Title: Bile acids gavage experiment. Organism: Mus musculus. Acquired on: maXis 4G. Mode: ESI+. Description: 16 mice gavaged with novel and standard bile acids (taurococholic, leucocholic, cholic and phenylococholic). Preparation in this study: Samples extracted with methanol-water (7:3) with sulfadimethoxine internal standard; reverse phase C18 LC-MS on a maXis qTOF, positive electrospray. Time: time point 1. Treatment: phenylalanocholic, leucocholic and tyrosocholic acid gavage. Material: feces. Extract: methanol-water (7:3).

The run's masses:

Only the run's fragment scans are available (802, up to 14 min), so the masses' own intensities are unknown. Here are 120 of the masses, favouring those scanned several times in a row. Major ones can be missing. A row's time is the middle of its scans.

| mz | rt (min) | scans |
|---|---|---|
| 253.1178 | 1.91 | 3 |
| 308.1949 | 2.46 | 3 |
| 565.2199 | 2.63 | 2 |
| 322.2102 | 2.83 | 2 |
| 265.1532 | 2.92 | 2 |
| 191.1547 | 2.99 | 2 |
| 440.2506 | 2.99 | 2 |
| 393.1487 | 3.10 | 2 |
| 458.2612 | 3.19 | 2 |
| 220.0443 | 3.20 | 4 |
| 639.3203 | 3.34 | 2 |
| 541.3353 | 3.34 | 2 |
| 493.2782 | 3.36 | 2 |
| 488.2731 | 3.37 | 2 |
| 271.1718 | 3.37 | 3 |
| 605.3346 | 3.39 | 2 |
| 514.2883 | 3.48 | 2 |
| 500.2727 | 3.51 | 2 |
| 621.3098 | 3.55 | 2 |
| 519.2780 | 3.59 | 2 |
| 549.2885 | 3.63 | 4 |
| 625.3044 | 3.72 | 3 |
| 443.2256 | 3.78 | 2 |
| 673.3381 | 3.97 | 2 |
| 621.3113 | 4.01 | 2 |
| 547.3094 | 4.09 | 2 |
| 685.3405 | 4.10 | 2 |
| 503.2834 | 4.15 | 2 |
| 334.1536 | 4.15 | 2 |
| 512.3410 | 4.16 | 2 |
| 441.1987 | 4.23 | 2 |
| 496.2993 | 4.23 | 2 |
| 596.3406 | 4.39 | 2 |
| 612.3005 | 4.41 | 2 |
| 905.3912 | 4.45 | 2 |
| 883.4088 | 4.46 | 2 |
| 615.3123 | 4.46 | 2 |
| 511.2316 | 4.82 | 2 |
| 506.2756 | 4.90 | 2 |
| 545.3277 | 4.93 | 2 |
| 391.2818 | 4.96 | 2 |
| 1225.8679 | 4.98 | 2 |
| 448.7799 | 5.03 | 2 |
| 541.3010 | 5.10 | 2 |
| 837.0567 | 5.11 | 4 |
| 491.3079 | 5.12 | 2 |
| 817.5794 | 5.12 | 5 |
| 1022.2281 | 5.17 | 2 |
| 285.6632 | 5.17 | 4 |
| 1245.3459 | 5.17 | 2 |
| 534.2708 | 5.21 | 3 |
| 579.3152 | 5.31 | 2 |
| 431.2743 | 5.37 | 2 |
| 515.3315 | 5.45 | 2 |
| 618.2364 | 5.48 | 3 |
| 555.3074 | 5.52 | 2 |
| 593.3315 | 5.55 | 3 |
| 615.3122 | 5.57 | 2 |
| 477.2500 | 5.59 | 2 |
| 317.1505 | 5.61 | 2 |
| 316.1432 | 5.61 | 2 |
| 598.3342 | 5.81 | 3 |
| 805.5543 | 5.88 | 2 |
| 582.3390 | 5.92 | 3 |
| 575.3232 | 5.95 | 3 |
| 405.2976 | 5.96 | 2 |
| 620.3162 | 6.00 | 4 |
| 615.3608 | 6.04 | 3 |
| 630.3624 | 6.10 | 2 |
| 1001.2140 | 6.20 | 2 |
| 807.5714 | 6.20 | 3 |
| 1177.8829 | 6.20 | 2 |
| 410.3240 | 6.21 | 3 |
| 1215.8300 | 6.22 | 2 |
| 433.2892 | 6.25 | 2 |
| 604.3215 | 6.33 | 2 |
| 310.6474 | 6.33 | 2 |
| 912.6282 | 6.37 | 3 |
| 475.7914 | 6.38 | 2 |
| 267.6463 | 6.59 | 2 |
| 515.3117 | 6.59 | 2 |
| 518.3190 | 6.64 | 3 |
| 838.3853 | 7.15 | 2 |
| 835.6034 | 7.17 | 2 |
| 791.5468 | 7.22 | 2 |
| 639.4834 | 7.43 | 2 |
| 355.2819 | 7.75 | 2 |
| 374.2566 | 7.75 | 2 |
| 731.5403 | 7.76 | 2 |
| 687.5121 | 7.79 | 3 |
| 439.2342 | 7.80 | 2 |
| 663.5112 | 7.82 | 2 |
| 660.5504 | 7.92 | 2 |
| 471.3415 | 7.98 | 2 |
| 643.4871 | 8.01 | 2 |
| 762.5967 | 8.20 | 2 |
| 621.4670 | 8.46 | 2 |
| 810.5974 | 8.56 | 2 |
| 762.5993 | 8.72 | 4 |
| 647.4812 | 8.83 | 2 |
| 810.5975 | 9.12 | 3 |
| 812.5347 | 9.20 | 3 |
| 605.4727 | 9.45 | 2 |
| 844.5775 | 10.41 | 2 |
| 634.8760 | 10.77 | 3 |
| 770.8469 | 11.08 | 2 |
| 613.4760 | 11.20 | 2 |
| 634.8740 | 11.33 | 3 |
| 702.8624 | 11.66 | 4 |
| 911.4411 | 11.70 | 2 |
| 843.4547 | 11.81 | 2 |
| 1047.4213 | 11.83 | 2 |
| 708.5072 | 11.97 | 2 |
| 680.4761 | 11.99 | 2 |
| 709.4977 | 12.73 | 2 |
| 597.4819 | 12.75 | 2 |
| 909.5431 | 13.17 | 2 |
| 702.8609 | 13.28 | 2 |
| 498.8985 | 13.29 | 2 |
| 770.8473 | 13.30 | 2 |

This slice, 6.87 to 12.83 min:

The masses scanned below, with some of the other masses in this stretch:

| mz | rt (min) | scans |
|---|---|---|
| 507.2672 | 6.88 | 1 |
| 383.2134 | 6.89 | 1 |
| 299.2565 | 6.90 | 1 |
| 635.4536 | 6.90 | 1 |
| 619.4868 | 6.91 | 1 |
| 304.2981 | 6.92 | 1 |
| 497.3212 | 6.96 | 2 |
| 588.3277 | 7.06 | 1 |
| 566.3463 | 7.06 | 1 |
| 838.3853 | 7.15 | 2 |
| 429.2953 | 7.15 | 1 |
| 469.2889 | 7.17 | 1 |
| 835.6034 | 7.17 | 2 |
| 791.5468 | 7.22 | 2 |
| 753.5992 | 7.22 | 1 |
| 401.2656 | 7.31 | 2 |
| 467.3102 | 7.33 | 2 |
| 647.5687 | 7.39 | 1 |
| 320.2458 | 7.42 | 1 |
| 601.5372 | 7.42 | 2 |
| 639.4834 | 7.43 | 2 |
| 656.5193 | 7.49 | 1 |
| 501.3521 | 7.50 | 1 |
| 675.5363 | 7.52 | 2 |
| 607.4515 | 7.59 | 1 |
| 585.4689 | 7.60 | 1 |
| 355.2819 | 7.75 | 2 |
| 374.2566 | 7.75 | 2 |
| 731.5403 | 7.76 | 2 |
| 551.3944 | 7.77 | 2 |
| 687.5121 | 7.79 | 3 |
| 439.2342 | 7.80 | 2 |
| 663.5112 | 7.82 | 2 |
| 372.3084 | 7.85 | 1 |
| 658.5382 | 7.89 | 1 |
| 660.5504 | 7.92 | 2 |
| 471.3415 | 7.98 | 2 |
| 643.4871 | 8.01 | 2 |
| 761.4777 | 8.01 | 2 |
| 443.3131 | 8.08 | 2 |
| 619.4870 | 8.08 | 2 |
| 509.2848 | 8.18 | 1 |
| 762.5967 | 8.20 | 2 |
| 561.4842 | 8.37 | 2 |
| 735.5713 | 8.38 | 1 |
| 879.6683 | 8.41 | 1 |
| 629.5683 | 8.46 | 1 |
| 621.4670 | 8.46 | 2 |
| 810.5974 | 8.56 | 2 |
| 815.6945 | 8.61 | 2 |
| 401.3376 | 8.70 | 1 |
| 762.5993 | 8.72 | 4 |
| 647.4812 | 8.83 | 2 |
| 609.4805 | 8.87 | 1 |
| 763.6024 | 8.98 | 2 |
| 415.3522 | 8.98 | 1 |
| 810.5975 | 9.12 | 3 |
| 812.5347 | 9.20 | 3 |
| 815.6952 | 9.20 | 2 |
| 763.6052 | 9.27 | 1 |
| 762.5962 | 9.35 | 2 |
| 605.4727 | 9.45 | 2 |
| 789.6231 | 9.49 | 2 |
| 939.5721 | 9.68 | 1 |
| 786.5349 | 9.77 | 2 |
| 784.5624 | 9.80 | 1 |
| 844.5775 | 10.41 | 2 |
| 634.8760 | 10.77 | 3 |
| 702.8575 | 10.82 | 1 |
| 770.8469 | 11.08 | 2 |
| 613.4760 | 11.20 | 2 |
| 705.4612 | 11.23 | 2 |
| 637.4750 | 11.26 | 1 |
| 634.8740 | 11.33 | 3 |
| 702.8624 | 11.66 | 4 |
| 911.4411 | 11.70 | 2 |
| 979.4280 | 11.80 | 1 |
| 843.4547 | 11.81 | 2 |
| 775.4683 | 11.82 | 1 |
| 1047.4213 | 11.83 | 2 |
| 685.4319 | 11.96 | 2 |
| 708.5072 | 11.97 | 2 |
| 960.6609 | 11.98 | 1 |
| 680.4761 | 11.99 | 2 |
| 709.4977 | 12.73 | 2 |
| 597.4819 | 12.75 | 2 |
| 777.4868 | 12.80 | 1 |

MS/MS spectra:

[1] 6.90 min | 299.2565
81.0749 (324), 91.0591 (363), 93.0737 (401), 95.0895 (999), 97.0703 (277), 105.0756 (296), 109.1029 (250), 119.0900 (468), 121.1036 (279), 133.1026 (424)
The ion is C18H35O3+. This ion alone may not settle the call. Much of the strong signal is not assigned to this ion.

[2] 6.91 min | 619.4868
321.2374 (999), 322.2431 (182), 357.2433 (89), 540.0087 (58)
Tentative composition C36H68NaO6+. A better scan would help confirm this.

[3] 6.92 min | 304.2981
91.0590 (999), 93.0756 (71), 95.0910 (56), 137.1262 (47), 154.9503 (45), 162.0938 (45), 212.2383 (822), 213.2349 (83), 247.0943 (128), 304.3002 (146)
The ion is C21H38N+. A better scan would help confirm this. Much of the strong signal is not assigned to this ion.

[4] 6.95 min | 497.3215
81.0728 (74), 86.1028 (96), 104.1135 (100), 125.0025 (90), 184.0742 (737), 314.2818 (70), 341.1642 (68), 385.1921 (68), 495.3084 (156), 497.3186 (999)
Formula: undetermined. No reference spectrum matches.

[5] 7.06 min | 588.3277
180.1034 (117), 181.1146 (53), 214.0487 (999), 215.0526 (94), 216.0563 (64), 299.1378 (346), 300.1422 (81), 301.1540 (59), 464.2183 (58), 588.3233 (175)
Tentative composition C34H47NNaO6+. This ion alone may not settle the call. Confidence 0.72.
Annotated peaks:
- 299.1378 C14H21NO6+•
- 180.1034 C10H14NO2+

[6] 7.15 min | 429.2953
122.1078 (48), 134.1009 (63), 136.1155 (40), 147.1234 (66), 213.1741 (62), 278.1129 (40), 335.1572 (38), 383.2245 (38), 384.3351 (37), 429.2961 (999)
The ion is C25H42NaO4+. This ion alone may not settle the call.

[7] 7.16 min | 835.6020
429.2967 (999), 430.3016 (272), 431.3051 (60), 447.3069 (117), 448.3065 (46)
Tentative composition C50H84NaO8+. Confidence 0.69. Likely class: Steroids and steroid derivatives.
Annotated peaks:
- 429.2967 C25H42NaO4+

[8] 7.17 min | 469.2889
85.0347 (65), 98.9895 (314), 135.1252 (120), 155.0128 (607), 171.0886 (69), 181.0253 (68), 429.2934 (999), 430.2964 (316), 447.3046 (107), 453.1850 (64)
Tentative composition C22H46O8P+. A better scan would help confirm this.

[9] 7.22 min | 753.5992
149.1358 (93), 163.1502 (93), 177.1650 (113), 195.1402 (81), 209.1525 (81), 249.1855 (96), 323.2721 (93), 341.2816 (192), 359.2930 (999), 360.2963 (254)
The ion is C48H81O6+. Confidence 1.00. Likely class: Steroids and steroid derivatives.
Annotated peaks:
- 359.2930 C24H39O2+
- 323.2721 C24H35+
- 249.1855 C16H25O2+
- 209.1525 C13H21O2+
- 177.1650 C13H21+

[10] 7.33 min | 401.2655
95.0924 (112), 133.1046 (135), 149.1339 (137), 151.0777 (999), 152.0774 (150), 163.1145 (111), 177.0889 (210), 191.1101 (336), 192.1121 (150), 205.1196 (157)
The ion is C25H37O4+. A better scan would help confirm this. Much of the strong signal is not assigned to this ion.

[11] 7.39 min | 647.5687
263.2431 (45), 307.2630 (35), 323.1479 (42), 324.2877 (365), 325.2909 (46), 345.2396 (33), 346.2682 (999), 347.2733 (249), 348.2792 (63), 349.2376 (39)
Tentative composition C40H75N2O4+. A better scan would help confirm this. Confidence 0.73.
Annotated peaks:
- 346.2682 C26H34+•
- 324.2877 C20H38NO2+

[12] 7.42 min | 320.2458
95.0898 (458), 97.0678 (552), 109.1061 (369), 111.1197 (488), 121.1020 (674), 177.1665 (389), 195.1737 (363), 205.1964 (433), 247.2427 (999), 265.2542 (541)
Formula: undetermined. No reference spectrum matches.

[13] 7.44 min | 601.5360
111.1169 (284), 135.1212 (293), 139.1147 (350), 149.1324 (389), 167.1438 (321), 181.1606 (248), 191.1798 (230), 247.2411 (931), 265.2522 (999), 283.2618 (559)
The ion is C36H73O6+. Confidence 0.93.
Annotated peaks:
- 283.2618 C18H35O2+
- 265.2522 C18H33O+
- 247.2411 C18H31+
- 191.1798 C14H23+
- 167.1438 C11H19O+
- 149.1324 C11H17+
- 111.1169 C8H15+

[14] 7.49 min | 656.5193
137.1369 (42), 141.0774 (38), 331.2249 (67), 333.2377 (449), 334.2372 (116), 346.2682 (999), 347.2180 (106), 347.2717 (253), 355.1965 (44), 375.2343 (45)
Tentative composition C41H70NO5+.
Annotated peaks:
- 346.2682 C26H34+•
- 334.2372 C20H32NO3+
- 331.2249 C21H31O3+

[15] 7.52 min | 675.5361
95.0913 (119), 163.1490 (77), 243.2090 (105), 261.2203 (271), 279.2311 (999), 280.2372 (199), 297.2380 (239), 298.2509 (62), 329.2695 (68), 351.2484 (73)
Tentatively the lipid SM 32:1;O2 (C37H75N2O6P, [M+H]+). A better scan would help confirm this. Confidence 0.57.
Annotated peaks:
- 279.2311 C18H31O2+
- 261.2203 C18H29O+
- 243.2090 C13H27N2O2+
- 163.1490 C12H19+

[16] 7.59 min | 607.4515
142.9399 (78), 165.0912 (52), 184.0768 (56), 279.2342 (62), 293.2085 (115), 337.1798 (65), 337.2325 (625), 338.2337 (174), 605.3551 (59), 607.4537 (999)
Tentative composition C34H64NaO7+. A better scan would help confirm this.

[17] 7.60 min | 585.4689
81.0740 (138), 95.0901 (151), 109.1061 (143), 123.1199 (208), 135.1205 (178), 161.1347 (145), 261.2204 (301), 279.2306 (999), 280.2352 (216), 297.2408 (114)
Tentative composition C34H65O7+.
Annotated peaks:
- 297.2408 C18H33O3+
- 279.2306 C18H31O2+
- 261.2204 C18H29O+

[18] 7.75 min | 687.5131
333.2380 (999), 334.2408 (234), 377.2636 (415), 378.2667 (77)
Tentative composition C38H75N2O4S2+. This ion alone may not settle the call. Confidence 0.62.

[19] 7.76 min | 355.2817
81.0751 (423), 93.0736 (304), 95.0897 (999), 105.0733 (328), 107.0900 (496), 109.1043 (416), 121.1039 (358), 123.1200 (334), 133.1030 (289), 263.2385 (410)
The ion is C21H39O4+. A better scan would help confirm this. Much of the strong signal is not assigned to this ion.

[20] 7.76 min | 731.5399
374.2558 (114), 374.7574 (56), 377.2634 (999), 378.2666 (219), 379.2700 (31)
The ion is C42H76NaO8+. A better scan would help confirm this.

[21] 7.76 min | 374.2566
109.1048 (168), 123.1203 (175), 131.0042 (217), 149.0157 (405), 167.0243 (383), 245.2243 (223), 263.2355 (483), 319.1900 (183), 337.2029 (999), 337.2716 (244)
Formula: undetermined. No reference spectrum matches.

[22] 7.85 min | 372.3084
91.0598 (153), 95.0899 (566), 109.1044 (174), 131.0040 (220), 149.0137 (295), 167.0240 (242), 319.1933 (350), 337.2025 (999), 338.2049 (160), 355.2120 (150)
The ion is C21H42NO4+. Much of the strong signal is not assigned to this ion.

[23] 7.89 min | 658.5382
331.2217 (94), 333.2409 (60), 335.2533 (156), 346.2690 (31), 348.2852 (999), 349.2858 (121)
Tentative composition C41H72NO5+.
Annotated peaks:
- 333.2409 C21H33O3+

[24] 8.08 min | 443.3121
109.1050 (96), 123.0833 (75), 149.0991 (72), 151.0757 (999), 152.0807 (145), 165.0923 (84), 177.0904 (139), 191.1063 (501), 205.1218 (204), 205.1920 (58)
[M+H]+ of C28H42O4; a weak lead is CC(=CCCC1(C)CCc2c(C)c(O)cc(C)c2O1)CCC=C(C)CCCC(C)C(=O)O or something close to it. Confidence 0.51. Likely class: Prenol lipids.
Annotated peaks:
- 205.1218 C13H17O2+
- 191.1063 C12H15O2+
- 177.0904 C11H13O2+
- 165.0923 C10H13O2+
- 151.0757 C9H11O2+
Structure candidates for C28H42O4 [M+H]+, most likely first:
- CC(=CCCC1(C)CCc2c(C)c(O)cc(C)c2O1)CCC=C(C)CCCC(C)C(=O)O 0.08
- COc1cc(C)c2c(c1)CCC(C)(CCC=C(C)CCC=C(C)CCCC(C)C(=O)O)O2 0.08
- CC(=CCCC1(C)CCc2cc(O)c(C)c(C)c2O1)CCC=C(C)CCCC(C)C(=O)O (in silico) 0.07
- COC(=O)C(C)CCCC(C)=CCCC(C)=CCCC1(C)CCc2cc(O)cc(C)c2O1 0.04
- other 0.73

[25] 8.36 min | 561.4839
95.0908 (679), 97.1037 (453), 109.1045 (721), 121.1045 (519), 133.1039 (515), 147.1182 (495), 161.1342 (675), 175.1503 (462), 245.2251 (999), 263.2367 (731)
The ion is C36H65O4+. A better scan would help confirm this. Much of the strong signal is not assigned to this ion.

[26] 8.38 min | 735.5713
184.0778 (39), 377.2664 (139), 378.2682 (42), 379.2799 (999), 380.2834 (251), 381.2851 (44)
The ion is C42H80NaO8+. Confidence 0.95. Likely class: Glycerolipids.
Annotated peaks:
- 379.2799 C21H40NaO4+

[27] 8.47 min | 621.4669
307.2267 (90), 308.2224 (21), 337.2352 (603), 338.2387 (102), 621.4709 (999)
Tentative composition C35H66NaO7+.
Annotated peaks:
- 621.4709 precursor
- 337.2352 C18H34NaO4+

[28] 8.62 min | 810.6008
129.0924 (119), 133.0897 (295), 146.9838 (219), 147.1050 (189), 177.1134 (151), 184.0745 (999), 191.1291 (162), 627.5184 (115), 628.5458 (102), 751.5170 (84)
Likely the lipid PC 38:4 (C46H84NO8P, [M+H]+). A better scan would help confirm this. Confidence 0.73.
Annotated peaks:
- 191.1291 C9H19O4+
- 147.1050 C10H13N+•
- 146.9838 C4H4O4P+
- 133.0897 C9H11N+•
- 129.0924 C7H13O2+

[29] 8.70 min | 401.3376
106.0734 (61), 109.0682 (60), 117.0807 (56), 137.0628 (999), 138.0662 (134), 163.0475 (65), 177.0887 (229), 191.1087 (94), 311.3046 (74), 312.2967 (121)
Tentative composition C27H45O2+. A better scan would help confirm this. Much of the strong signal is not assigned to this ion.

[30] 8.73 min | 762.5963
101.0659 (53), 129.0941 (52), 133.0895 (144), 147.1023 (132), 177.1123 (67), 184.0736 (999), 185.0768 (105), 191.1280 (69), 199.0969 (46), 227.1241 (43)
phosphatidylcholine; PC 34:0; C42H84NO8P; [M+H]+. Sum composition; the individual chains are not resolved.
Annotated peaks:
- 199.0969 C10H15O4+
- 191.1280 C9H19O4+
- 184.0736 C5H15NO4P+
- 147.1023 C7H15O3+
- 133.0895 C9H11N+•

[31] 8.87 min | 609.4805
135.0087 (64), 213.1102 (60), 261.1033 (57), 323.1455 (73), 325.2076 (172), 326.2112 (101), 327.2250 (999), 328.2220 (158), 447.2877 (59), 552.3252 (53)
Tentative composition C40H65O4+. This ion alone may not settle the call. Much of the strong signal is not assigned to this ion.

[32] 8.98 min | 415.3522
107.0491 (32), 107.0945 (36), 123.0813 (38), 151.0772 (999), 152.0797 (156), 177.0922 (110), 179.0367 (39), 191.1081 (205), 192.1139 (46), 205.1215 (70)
Tentative composition C28H47O2+. A better scan would help confirm this. Much of the strong signal is not assigned to this ion.

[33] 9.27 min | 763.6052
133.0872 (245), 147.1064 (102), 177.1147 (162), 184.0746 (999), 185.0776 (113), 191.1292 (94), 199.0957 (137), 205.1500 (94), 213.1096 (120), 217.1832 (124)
Tentatively the lipid PC 34:0 (C42H84NO8P, [M+H]+). The selected precursor is its M+1 isotope peak. Confidence 0.60.

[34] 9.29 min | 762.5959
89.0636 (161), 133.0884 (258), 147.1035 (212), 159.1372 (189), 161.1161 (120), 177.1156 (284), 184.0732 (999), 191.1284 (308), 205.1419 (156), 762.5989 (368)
PC 34:0, C42H84NO8P, [M+H]+; phosphatidylcholine by its class-specific fragments.
Annotated peaks:
- 762.5989 precursor
- 191.1284 C9H19O4+
- 184.0732 C5H15NO4P+
- 177.1156 C11H15NO+•
- 159.1372 C9H19O2+
- 147.1035 C10H13N+•

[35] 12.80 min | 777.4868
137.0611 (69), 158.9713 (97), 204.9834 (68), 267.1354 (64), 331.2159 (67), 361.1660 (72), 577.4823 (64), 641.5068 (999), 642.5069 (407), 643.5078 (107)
By mass alone: 137.0611 C8H9O2+. Formula: undetermined. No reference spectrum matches.

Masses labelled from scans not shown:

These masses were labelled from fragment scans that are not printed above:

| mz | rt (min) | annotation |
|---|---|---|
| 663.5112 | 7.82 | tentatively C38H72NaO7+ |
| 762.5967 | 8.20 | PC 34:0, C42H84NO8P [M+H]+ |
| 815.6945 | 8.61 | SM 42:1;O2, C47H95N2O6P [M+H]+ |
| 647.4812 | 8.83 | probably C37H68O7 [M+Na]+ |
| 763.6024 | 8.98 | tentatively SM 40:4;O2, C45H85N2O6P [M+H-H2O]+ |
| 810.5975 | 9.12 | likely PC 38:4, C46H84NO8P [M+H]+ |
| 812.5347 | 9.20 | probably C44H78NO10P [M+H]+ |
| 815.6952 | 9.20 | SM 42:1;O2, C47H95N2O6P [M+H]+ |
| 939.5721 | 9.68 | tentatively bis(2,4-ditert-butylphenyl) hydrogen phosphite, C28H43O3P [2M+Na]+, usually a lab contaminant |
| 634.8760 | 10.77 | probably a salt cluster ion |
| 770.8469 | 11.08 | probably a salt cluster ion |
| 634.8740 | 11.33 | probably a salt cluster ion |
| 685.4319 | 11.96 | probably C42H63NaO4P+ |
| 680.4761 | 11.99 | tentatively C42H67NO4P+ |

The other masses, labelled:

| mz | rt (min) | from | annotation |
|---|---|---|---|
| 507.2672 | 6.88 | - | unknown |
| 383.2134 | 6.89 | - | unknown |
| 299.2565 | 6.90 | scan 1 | probably C18H35O3+ (the spectrum may be mixed) |
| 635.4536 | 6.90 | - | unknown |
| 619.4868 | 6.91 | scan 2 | tentatively C36H68NaO6+ |
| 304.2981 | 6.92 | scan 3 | probably C21H38N+ (the spectrum may be mixed) |
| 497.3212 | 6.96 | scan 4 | unknown |
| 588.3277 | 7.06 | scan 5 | tentatively C34H47NNaO6+ |
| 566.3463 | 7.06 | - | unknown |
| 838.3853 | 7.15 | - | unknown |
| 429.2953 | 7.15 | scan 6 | probably C25H42NaO4+ |
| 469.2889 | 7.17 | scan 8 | tentatively C22H46O8P+ |
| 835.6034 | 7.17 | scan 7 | tentatively C50H84NaO8+ |
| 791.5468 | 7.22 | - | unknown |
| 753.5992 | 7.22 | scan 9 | C48H81O6+ |
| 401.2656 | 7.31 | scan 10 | probably C25H37O4+ (the spectrum may be mixed) |
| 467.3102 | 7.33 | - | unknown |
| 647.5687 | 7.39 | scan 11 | tentatively C40H75N2O4+ |
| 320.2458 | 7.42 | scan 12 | unknown |
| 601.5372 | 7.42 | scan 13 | C36H73O6+ |
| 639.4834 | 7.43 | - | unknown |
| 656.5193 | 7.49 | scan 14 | tentatively C41H70NO5+ |
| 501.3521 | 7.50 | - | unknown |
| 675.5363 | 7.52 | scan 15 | tentatively SM 32:1;O2, C37H75N2O6P [M+H]+ |
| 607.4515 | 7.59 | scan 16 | tentatively C34H64NaO7+ |
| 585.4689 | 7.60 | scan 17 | tentatively C34H65O7+ |
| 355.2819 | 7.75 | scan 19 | probably C21H39O4+ (the spectrum may be mixed) |
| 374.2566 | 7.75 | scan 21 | unknown |
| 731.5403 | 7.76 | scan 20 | probably C42H76NaO8+ |
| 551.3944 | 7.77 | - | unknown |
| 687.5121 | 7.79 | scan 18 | tentatively C38H75N2O4S2+ |
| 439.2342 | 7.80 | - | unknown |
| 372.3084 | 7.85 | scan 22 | probably C21H42NO4+ (the spectrum may be mixed) |
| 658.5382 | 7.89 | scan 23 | tentatively C41H72NO5+ |
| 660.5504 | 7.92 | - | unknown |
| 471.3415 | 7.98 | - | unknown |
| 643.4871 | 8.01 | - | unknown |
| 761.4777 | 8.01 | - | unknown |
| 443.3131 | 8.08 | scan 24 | tentatively CC(=CCCC1(C)CCc2c(C)c(O)cc(C)c2O1)CCC=C(C)CCCC(C)C(=O)O or an isomer, C28H42O4 [M+H]+ |
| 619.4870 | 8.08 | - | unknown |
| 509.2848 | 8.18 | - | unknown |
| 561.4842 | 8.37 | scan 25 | probably C36H65O4+ (the spectrum may be mixed) |
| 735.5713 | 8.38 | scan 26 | C42H80NaO8+ |
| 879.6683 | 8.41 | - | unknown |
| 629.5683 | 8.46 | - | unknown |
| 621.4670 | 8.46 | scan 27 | tentatively C35H66NaO7+ |
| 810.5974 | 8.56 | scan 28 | likely PC 38:4, C46H84NO8P [M+H]+ |
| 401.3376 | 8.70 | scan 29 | tentatively C27H45O2+ (the spectrum may be mixed) |
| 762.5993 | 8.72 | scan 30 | PC 34:0, C42H84NO8P [M+H]+ |
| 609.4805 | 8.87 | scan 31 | tentatively C40H65O4+ (the spectrum may be mixed) |
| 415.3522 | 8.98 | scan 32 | tentatively C28H47O2+ (the spectrum may be mixed) |
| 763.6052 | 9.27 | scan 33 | perhaps an isotope peak of C42H85NO8P+ |
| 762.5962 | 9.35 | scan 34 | PC 34:0, C42H84NO8P [M+H]+ |
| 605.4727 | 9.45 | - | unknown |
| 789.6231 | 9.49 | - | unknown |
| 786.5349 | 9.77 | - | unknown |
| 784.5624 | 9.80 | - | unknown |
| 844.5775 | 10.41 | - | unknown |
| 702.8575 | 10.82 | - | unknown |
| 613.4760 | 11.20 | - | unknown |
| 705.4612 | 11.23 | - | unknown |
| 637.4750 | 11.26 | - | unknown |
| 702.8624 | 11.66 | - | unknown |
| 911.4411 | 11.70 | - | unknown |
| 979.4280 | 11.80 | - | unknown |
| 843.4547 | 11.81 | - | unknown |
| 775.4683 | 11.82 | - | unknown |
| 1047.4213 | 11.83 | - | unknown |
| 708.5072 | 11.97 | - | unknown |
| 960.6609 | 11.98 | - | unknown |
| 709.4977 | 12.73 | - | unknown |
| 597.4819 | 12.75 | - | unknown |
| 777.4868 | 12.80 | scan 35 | unknown |